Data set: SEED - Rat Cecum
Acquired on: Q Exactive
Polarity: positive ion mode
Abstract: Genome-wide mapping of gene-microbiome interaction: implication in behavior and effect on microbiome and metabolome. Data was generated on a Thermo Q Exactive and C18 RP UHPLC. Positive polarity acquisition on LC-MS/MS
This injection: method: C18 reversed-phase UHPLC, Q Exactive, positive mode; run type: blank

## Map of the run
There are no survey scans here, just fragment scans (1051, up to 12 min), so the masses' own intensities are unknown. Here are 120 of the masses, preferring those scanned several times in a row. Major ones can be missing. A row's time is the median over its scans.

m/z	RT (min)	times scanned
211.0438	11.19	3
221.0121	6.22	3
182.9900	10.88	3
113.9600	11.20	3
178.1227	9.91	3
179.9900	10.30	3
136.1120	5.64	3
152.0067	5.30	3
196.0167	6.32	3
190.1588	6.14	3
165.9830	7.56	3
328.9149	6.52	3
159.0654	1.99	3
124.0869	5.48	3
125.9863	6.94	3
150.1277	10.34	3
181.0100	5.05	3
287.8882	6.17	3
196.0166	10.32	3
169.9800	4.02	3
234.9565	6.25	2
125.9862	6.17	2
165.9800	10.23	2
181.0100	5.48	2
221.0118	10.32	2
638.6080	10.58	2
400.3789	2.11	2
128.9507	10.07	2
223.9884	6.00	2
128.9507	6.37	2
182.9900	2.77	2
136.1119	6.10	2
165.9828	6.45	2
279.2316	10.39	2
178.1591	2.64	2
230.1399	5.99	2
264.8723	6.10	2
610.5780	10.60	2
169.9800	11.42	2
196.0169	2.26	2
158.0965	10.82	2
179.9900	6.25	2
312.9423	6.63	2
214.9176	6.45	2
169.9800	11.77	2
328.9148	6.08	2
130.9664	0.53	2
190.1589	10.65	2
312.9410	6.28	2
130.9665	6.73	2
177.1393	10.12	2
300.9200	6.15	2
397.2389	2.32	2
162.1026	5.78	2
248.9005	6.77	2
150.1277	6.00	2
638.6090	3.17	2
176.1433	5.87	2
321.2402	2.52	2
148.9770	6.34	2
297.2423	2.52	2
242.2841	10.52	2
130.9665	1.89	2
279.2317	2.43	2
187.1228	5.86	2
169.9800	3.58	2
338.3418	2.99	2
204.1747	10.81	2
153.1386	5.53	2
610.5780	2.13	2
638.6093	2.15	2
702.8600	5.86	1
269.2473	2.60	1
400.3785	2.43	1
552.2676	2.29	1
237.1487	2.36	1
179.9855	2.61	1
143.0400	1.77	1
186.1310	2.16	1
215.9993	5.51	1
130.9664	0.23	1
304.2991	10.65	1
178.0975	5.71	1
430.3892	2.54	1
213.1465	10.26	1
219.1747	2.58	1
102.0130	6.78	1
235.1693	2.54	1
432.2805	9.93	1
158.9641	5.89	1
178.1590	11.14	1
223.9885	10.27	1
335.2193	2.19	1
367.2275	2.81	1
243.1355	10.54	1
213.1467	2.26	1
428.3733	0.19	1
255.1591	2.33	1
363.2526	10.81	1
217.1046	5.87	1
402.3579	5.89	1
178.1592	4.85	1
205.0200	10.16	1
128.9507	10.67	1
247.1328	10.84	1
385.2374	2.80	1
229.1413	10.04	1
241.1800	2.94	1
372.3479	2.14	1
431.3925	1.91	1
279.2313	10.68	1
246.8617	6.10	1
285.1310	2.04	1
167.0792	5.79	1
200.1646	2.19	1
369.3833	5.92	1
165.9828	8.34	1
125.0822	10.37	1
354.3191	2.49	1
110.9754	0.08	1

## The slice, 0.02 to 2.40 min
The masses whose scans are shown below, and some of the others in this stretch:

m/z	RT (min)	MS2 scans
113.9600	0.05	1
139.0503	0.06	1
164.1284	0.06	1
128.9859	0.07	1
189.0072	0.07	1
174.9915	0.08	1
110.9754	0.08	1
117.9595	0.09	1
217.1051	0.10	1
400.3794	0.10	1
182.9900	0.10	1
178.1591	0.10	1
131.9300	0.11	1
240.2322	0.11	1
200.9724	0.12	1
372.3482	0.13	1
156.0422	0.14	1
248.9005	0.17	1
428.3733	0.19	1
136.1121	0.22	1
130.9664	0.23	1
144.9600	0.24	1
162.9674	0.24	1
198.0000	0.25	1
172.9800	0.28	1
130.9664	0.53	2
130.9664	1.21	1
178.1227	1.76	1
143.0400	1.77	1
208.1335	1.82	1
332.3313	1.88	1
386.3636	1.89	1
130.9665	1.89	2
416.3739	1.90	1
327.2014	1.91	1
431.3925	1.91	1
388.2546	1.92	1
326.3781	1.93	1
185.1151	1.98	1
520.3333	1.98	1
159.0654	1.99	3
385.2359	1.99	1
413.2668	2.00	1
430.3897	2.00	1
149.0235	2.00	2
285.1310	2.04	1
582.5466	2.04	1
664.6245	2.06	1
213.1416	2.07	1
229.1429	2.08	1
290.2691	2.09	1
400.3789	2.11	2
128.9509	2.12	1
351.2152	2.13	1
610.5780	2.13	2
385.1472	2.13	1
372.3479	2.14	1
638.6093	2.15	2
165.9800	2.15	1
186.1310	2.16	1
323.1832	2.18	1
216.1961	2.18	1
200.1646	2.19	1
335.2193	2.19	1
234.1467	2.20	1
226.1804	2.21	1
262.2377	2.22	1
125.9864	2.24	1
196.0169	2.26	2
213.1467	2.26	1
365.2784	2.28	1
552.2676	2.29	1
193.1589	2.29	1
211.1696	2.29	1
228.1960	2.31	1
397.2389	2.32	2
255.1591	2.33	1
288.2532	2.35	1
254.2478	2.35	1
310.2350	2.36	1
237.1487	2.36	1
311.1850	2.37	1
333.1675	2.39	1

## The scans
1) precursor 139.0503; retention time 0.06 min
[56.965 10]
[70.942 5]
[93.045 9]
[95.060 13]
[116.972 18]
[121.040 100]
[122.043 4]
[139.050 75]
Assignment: Ion formula probably C6H7N2O2+. Another ion of the same compound would help confirm this. Estimated probability 0.89.
Fragment ions: 93.045 C5H5N2+ loss of CH2O2 | 95.060 C5H7N2+ loss of CO2 | 121.040 C6H5N2O+ loss of H2O | 139.050 C6H7N2O2+ (precursor)

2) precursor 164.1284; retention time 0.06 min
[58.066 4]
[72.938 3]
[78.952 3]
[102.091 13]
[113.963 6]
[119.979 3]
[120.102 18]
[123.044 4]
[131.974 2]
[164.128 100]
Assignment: C7H18NO3+; most likely C7H17NO3 as [M+H]+. No structure assigned. Estimated probability 0.74.
Fragment ions: 58.066 C3H8N+ | 102.091 C5H12NO+ loss of C2H6O2 | 120.102 C5H14NO2+ loss of C2H4O | 164.128 C7H18NO3+ (precursor)

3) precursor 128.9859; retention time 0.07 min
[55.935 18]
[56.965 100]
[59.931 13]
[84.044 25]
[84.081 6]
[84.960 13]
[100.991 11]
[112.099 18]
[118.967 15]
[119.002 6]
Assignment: Likely inorganic or metal-containing ion. Estimated probability 0.65.

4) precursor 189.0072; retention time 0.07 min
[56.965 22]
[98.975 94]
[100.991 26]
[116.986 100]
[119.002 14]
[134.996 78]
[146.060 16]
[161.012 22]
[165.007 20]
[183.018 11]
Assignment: Reads as calcium adduct ion (CaC5H9O5+). Estimated probability 0.92.

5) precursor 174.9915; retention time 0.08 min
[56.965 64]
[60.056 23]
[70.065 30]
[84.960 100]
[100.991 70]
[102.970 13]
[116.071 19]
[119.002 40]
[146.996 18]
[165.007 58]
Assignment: Reads as calcium adduct ion (CaC4H7O5+). Estimated probability 0.93.

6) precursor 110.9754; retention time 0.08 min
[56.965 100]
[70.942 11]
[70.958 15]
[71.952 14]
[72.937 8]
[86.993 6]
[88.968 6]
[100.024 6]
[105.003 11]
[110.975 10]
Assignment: Likely inorganic or metal-containing ion. Estimated probability 0.80.

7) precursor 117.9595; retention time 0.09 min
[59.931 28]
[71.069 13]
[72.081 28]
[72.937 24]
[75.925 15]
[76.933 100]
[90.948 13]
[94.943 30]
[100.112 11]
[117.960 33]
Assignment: Likely inorganic or metal-containing ion. Estimated probability 0.80.

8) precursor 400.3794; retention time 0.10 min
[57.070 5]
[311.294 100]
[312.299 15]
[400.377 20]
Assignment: Composition C24H50NO3+; not identified further. Estimated probability 0.98.
Fragment ions: 57.070 C4H9+ | 311.294 C20H39O2+ loss of C4H11NO | 400.377 C24H50NO3+ (precursor)
Ranked candidates for C24H50NO3 [M]+: 2-hydroxyethyl-dimethyl-(2-octadecanoyloxyethyl)azanium, CCCCCCCCCCCCCCCCCC(=O)OCC[N+](C)(C)CCO 25% | other 75%

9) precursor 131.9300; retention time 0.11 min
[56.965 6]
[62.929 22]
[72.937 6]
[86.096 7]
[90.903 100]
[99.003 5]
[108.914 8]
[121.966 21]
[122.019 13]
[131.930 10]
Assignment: Reads as iron adduct ion (FeC2H3NCl+). Estimated probability 0.97.

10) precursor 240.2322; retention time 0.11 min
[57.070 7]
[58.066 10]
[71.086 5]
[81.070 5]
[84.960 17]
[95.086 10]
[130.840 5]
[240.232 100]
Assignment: Ion formula probably C15H30NO+. Estimated probability 0.84.
Fragment ions: 57.070 C4H9+ | 58.066 C3H8N+ | 71.086 C5H11+ | 81.070 C6H9+ | 95.086 C7H11+ | 240.232 C15H30NO+ (precursor)

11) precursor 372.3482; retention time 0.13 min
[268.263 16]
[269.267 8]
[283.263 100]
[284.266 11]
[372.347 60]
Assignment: Tentatively 2-hexadecanoyloxyethyl-(2-hydroxyethyl)-dimethylazanium, CCCCCCCCCCCCCCCC(=O)OCC[N+](C)(C)CCO or a related isomer (C22H46NO3, [M]+). Estimated probability 0.52.
Fragment ions: 268.263 C17H34NO+ | 283.263 C18H35O2+ loss of C4H11NO | 372.347 C22H46NO3+ (precursor)
Ranked candidates for C22H46NO3 [M]+: 2-hexadecanoyloxyethyl-(2-hydroxyethyl)-dimethylazanium, CCCCCCCCCCCCCCCC(=O)OCC[N+](C)(C)CCO 46% | other 54%

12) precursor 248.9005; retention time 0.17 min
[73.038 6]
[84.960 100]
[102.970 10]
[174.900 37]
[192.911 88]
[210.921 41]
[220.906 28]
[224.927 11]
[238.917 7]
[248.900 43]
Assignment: Likely inorganic or metal-containing ion. Estimated probability 0.80.

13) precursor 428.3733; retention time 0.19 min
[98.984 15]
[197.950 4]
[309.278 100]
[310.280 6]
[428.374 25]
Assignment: Candidate ion formulas, none certain: C25H50NO4+ 0.75. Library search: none.

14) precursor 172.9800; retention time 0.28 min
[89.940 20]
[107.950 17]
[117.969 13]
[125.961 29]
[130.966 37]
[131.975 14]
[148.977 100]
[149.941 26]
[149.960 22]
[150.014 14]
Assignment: Likely inorganic or metal-containing ion. Estimated probability 0.80.

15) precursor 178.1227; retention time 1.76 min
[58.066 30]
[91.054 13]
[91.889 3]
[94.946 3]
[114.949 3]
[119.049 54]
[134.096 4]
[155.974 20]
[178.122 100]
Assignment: Composition C11H16NO+; not identified further. Estimated probability 1.00.
Fragment ions: 58.066 C3H8N+ | 91.054 C7H7+ loss of C4H9NO | 119.049 C8H7O+ loss of C3H9N | 134.096 C9H12N+ loss of C2H4O | 178.122 C11H16NO+ (precursor)
Ranked candidates for C11H16NO [M]+: (3-formylphenyl)methyl-trimethylazanium, C[N+](C)(C)Cc1cccc(C=O)c1 17% | (2-formylphenyl)methyl-trimethylazanium, C[N+](C)(C)Cc1ccccc1C=O 17% | trimethyl(phenacyl)azanium, C[N+](C)(C)CC(=O)c1ccccc1 16% | (4-formylphenyl)methyl-trimethylazanium, C[N+](C)(C)Cc1ccc(C=O)cc1 4% | other 46%

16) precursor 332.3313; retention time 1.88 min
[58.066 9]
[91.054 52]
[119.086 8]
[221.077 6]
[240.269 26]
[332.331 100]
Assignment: Composition C23H42N+; not identified further. Estimated probability 1.00. Likely class: Benzene and substituted derivatives.
Fragment ions: 58.066 C3H8N+ | 91.054 C7H7+ | 119.086 C9H11+ | 240.269 C16H34N+ loss of C7H8 | 332.331 C23H42N+ (precursor)

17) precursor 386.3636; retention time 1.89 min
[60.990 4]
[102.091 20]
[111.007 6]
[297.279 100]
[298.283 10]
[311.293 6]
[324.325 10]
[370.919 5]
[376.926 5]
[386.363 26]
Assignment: Composition C23H48NO3+; not identified further. Estimated probability 0.99.
Fragment ions: 102.091 C5H12NO+ | 297.279 C19H37O2+ loss of C4H11NO | 324.325 C21H42NO+ loss of C2H6O2 | 386.363 C23H48NO3+ (precursor)

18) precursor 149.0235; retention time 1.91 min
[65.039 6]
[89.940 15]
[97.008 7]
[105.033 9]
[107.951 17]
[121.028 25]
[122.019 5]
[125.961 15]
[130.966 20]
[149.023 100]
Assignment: Likely inorganic or metal-containing ion. Estimated probability 0.80.

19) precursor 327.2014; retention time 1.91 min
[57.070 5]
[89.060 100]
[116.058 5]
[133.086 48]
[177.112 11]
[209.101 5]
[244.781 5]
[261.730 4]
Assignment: [M+H]+ of C14H30O8: heptaethylene glycol, OCCOCCOCCOCCOCCOCCOCCO. Estimated probability 0.95. Likely class: Organooxygen compounds.
Fragment ions: 57.070 C4H9+ | 89.060 C4H9O2+ | 133.086 C6H13O3+ | 177.112 C8H17O4+ | 209.101 C8H17O6+
Ranked candidates for C14H30O8 [M+H]+: heptaethylene glycol, OCCOCCOCCOCCOCCOCCOCCO 95% | other 5%

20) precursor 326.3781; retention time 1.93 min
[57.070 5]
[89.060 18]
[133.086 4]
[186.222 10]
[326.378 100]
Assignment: Composition C22H48N+; not identified further.

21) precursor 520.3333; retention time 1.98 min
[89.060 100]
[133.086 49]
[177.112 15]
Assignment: [M+NH4]+, C22H46O12, OCCOCCOCCOCCOCCOCCOCCOCCOCCOCCOCCO, undecaethylene glycol [level 2] No standard was run, so an isomer is possible. Class: Organooxygen compounds.
Fragment ions: 89.060 C4H9O2+ | 133.086 C6H13O3+ | 177.112 C8H17O4+

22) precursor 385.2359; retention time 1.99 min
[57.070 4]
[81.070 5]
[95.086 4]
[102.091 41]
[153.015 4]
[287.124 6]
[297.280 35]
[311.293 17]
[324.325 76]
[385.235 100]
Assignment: Formula: undetermined. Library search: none.

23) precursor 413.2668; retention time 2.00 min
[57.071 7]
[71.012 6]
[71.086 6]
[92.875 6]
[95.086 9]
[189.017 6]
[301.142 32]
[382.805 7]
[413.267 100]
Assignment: Tentatively Diisooctyl phthalate, CC(C)CCCCCOC(=O)c1ccccc1C(=O)OCCCCCC(C)C or a related isomer (C24H38O4, [M+Na]+). Estimated probability 0.66.
Fragment ions: 57.071 C4H9+ | 71.086 C5H11+ | 95.086 C7H11+ | 301.142 C16H22NaO4+ | 413.267 C24H38NaO4+ (precursor)

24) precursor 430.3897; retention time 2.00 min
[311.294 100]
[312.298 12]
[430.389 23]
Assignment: Tentatively bis(2-hydroxyethyl)-methyl-(2-octadecanoyloxyethyl)azanium, CCCCCCCCCCCCCCCCCC(=O)OCC[N+](C)(CCO)CCO or a related isomer (C25H52NO4, [M]+). Estimated probability 0.51.
Fragment ions: 311.294 C20H39O2+ | 430.389 C25H52NO4+ (precursor)
Ranked candidates: bis(2-hydroxyethyl)-methyl-(2-octadecanoyloxyethyl)azanium, CCCCCCCCCCCCCCCCCC(=O)OCC[N+](C)(CCO)CCO as [M]+ 37% | 2-(2-prop-2-enoxyethoxy)ethyl octadecanoate, C=CCOCCOCCOC(=O)CCCCCCCCCCCCCCCCC as [M+NH4]+ 4% | 2-[2-[2-(methylamino)ethoxy]ethoxy]ethyl octadecanoate, CCCCCCCCCCCCCCCCCC(=O)OCCOCCOCCNC as [M+H]+ 3% | other 56%

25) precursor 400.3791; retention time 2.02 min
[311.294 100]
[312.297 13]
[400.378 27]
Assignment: C24H50NO3+; most likely C24H50NO3 as [M]+. No structure assigned. Estimated probability 0.82.
Fragment ions: 311.294 C20H39O2+ loss of C4H11NO | 400.378 C24H50NO3+ (precursor)
Ranked candidates for C24H50NO3 [M]+: 2-hydroxyethyl-dimethyl-(2-octadecanoyloxyethyl)azanium, CCCCCCCCCCCCCCCCCC(=O)OCC[N+](C)(C)CCO 49% | other 51%

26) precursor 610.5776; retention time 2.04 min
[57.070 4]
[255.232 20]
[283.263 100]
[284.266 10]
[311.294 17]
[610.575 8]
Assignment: Composition C38H76NO4+; not identified further. Estimated probability 1.00.
Fragment ions: 57.070 C4H9+ | 255.232 C16H31O2+ | 283.263 C18H35O2+ | 311.294 C20H39O2+ | 610.575 C38H76NO4+ (precursor)

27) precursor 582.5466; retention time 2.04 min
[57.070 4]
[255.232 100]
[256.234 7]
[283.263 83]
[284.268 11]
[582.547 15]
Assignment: Ion formula probably C36H72NO4+. Estimated probability 0.82. Likely class: Fatty Acyls.
Fragment ions: 57.070 C4H9+ | 255.232 C16H31O2+ | 283.263 C18H35O2+ | 582.547 C36H72NO4+ (precursor)

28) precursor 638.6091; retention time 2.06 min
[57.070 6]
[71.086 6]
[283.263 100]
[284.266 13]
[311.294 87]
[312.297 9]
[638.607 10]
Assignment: Composition C40H80NO4+; not identified further. Estimated probability 0.95.
Fragment ions: 57.070 C4H9+ | 71.086 C5H11+ | 283.263 C18H35O2+ | 311.294 C20H39O2+ | 638.607 C40H80NO4+ (precursor)

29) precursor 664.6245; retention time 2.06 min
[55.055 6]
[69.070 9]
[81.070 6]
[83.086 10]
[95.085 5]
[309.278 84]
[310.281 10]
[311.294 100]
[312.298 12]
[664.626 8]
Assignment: The ion is best explained as C42H82NO4+.
Fragment ions: 55.055 C4H7+ | 69.070 C5H9+ | 81.070 C6H9+ | 83.086 C6H11+ | 95.085 C7H11+ | 309.278 C20H37O2+ | 311.294 C20H39O2+ | 664.626 C42H82NO4+ (precursor)

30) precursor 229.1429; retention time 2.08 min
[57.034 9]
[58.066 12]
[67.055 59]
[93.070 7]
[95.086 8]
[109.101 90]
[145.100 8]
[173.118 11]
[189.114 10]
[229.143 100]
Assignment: C12H21O4+; most likely C12H20O4 as [M+H]+. No structure assigned. Estimated probability 0.94.
Fragment ions: 57.034 C3H5O+ | 67.055 C5H7+ | 93.070 C7H9+ | 95.086 C7H11+ | 109.101 C8H13+ | 145.100 C11H13+ | 173.118 C9H17O3+ loss of C3H4O | 229.143 C12H21O4+ (precursor)

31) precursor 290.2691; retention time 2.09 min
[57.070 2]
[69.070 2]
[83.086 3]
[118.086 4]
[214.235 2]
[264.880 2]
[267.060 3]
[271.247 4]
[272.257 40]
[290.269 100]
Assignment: C16H36NO3+; most likely C16H35NO3 as [M+H]+. No structure assigned. Estimated probability 0.89.
Fragment ions: 57.070 C4H9+ | 69.070 C5H9+ | 83.086 C6H11+ | 118.086 C5H12NO2+ | 272.257 C16H34NO2+ loss of H2O | 290.269 C16H36NO3+ (precursor)

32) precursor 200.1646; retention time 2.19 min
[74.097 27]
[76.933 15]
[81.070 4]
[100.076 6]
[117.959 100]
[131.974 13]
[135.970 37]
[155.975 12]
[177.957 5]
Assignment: Composition C11H22NO2+; not identified further. Some main peaks are unassigned, so the spectrum may be mixed.

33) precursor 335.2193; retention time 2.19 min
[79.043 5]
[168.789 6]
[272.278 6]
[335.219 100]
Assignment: Ion formula probably C18H32NaO4+.

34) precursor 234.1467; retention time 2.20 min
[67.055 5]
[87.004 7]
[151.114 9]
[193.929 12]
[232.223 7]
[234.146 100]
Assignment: Composition C12H21NNaO2+; not identified further. Another ion of the same compound would help confirm this.

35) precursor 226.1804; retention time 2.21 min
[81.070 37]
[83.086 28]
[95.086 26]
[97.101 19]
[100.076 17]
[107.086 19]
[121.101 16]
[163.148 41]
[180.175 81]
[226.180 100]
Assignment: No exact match. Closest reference: FA 13:1;O2 ([M+H-H2O]+ 227.1642), shifted by -0.9840 (+HN -O). That gives C13H24NO2+. Most simply O replaced by NH (such as acid to amide), position undetermined. The scaffold is a hypothesis.
Fragment ions: 81.070 C6H9+ | 83.086 C6H11+ | 95.086 C7H11+ | 97.101 C7H13+ | 100.076 C5H10NO+ | 107.086 C8H11+ | 121.101 C9H13+ | 163.148 C12H19+ loss of CH5NO2 | 180.175 C12H22N+ loss of CH2O2 | 226.180 C13H24NO2+ (precursor)

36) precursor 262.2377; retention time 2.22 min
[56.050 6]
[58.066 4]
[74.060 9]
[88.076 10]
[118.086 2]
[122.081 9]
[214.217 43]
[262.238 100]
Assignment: Composition C14H32NO3+; not identified further. Estimated probability 0.98.
Fragment ions: 56.050 C3H6N+ | 58.066 C3H8N+ | 74.060 C3H8NO+ | 88.076 C4H10NO+ | 118.086 C5H12NO2+ | 122.081 C4H12NO3+ | 214.217 C13H28NO+ loss of CH4O2 | 262.238 C14H32NO3+ (precursor)

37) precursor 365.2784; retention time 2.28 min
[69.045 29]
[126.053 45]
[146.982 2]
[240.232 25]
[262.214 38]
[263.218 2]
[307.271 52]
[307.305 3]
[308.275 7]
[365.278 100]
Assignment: Lauramidopropyl betaine, CCCCCCCCCCCC(=O)NCCC[N+](C)(C)CC(=O)[O-] or a close isomer (C19H38N2O3, [M+Na]+). Estimated probability 0.90. Likely class: Carboxylic acids and derivatives.
Fragment ions: 69.045 C3H5N2+ | 126.053 C4H9NNaO2+ | 240.232 C15H30NO+ | 262.214 C15H29NNaO+ | 307.271 C17H36N2NaO+ loss of C2H2O2 | 365.278 C19H38N2NaO3+ (precursor)
Ranked candidates for C19H38N2O3 [M+Na]+: Lauramidopropyl betaine, CCCCCCCCCCCC(=O)NCCC[N+](C)(C)CC(=O)[O-] 46% | other 54%

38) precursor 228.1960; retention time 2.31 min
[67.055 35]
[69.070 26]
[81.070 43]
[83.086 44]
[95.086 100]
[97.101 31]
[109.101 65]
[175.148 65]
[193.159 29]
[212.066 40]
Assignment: Composition C13H26NO2+; not identified further. Estimated probability 1.00. Likely class: Fatty Acyls.
Fragment ions: 67.055 C5H7+ | 69.070 C5H9+ | 81.070 C6H9+ | 83.086 C6H11+ | 95.086 C7H11+ | 97.101 C7H13+ | 109.101 C8H13+ | 175.148 C13H19+ loss of 2 H2O + NH3 | 193.159 C13H21O+ loss of H2O + NH3

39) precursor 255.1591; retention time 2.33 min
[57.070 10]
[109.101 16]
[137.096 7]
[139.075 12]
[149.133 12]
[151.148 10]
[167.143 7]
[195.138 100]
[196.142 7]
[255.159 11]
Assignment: Composition C14H23O4+; not identified further. Estimated probability 0.99.
Fragment ions: 57.070 C4H9+ | 109.101 C8H13+ | 137.096 C9H13O+ | 139.075 C8H11O2+ | 149.133 C11H17+ | 151.148 C11H19+ | 167.143 C11H19O+ loss of C3H4O3 | 195.138 C12H19O2+ loss of C2H4O2 | 255.159 C14H23O4+ (precursor)

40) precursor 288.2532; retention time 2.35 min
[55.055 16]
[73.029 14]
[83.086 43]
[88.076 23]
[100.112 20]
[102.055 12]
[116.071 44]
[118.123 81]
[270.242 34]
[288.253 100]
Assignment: C16H34NO3+; most likely C16H33NO3 as [M+H]+. No structure assigned. Estimated probability 0.73.
Fragment ions: 55.055 C4H7+ | 73.029 C3H5O2+ | 83.086 C6H11+ | 88.076 C4H10NO+ | 100.112 C6H14N+ | 102.055 C4H8NO2+ | 116.071 C5H10NO2+ | 118.123 C6H16NO+ | 270.242 C16H32NO2+ loss of H2O | 288.253 C16H34NO3+ (precursor)

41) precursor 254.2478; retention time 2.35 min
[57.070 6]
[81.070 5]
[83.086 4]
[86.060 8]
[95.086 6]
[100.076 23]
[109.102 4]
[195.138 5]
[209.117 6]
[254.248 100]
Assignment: Ion formula probably C16H32NO+. Estimated probability 0.80.
Fragment ions: 57.070 C4H9+ | 81.070 C6H9+ | 83.086 C6H11+ | 86.060 C4H8NO+ | 95.086 C7H11+ | 100.076 C5H10NO+ | 109.102 C8H13+ | 254.248 C16H32NO+ (precursor)

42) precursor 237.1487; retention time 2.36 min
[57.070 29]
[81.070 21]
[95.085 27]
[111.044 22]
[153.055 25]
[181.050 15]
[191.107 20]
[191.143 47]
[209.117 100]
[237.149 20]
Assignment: Composition C14H21O3+; not identified further. Estimated probability 1.00.
Fragment ions: 57.070 C4H9+ | 81.070 C6H9+ | 95.085 C7H11+ | 111.044 C6H7O2+ | 153.055 C8H9O3+ loss of C6H12 | 191.107 C12H15O2+ loss of C2H6O | 191.143 C13H19O+ loss of CH2O2 | 209.117 C12H17O3+ loss of C2H4 | 237.149 C14H21O3+ (precursor)

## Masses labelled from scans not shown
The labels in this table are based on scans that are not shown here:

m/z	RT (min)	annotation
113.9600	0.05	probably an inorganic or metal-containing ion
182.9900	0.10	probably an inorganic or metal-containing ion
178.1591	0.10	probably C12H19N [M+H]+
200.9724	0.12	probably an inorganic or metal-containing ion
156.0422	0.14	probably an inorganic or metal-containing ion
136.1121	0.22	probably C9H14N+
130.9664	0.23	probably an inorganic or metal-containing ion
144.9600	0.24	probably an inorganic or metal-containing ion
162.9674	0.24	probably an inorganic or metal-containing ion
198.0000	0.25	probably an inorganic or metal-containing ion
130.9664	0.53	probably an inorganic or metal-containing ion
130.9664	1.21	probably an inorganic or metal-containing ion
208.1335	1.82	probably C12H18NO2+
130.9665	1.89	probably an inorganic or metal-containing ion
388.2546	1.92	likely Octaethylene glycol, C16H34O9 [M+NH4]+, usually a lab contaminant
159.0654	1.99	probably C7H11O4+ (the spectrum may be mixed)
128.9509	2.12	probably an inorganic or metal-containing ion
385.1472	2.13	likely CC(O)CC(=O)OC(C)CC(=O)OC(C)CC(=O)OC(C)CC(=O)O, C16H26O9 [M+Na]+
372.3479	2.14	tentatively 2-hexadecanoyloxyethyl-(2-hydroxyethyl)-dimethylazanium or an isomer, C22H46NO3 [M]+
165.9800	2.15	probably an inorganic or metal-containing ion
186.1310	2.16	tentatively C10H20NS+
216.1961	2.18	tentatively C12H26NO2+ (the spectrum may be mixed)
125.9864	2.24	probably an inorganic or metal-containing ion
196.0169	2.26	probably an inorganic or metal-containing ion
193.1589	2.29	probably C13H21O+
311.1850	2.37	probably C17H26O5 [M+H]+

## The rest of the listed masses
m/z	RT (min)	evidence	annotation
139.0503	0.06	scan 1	tentatively C6H7N2O2+
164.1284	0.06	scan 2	probably C7H17NO3 [M+H]+
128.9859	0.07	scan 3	probably an inorganic or metal-containing ion
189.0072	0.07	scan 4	probably a calcium adduct ion
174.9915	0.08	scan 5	probably a calcium adduct ion
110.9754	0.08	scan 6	probably an inorganic or metal-containing ion
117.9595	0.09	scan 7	probably an inorganic or metal-containing ion
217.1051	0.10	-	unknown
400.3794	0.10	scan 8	C24H50NO3+
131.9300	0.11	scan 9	probably an iron adduct ion
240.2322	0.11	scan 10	tentatively C15H30NO+
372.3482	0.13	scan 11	tentatively 2-hexadecanoyloxyethyl-(2-hydroxyethyl)-dimethylazanium or an isomer, C22H46NO3 [M]+
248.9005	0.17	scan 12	probably an inorganic or metal-containing ion
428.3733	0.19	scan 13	unknown
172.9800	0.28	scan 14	probably an inorganic or metal-containing ion
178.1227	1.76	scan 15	C11H16NO+
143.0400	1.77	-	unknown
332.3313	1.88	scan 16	C23H42N+
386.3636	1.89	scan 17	C23H48NO3+
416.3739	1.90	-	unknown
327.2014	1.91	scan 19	heptaethylene glycol, C14H30O8 [M+H]+, usually a lab contaminant
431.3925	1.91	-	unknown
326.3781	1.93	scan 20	probably C22H48N+
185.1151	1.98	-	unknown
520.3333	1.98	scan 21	putatively undecaethylene glycol, C22H46O12 [M+NH4]+, usually a lab contaminant
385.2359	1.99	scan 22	unknown
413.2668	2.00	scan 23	tentatively Diisooctyl phthalate or an isomer, C24H38O4 [M+Na]+, usually a lab contaminant
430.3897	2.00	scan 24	tentatively bis(2-hydroxyethyl)-methyl-(2-octadecanoyloxyethyl)azanium or an isomer, C25H52NO4 [M]+, usually a lab contaminant
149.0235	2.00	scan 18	probably an inorganic or metal-containing ion
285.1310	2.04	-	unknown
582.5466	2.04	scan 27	tentatively C36H72NO4+
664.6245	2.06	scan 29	C42H82NO4+
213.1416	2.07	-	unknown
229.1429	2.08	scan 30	probably C12H20O4 [M+H]+
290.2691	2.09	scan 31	probably C16H35NO3 [M+H]+
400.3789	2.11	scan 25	probably C24H50NO3 [M]+
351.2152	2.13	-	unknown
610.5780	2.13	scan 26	C38H76NO4+
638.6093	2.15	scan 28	C40H80NO4+
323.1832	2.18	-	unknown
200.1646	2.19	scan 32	probably C11H22NO2+ (the spectrum may be mixed)
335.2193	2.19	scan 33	tentatively C18H32NaO4+
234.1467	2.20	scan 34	probably C12H21NNaO2+
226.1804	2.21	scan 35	C13H24NO2+
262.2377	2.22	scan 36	C14H32NO3+
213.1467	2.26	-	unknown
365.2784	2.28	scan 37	Lauramidopropyl betaine or an isomer, C19H38N2O3 [M+Na]+, usually a lab contaminant
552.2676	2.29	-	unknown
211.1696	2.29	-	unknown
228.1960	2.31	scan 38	C13H26NO2+
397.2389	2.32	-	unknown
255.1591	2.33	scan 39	C14H23O4+
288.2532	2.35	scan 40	probably C16H33NO3 [M+H]+
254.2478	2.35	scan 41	tentatively C16H32NO+
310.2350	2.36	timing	probably [M+Na]+ of the molecule that gives 288.2532 (C16H33NO3)
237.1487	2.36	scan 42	C14H21O3+
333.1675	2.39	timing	probably [M+Na]+ of the molecule that gives 311.1850 (C17H26O5)

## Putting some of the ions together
- At 2.35 min, 2 masses probably come from one molecule, C16H33NO3: 288.2532 [M+H]+ and 310.2350 [M+Na]+.
- At 2.37 min, 2 masses probably come from one molecule, C17H26O5: 311.1850 [M+H]+ and 333.1675 [M+Na]+.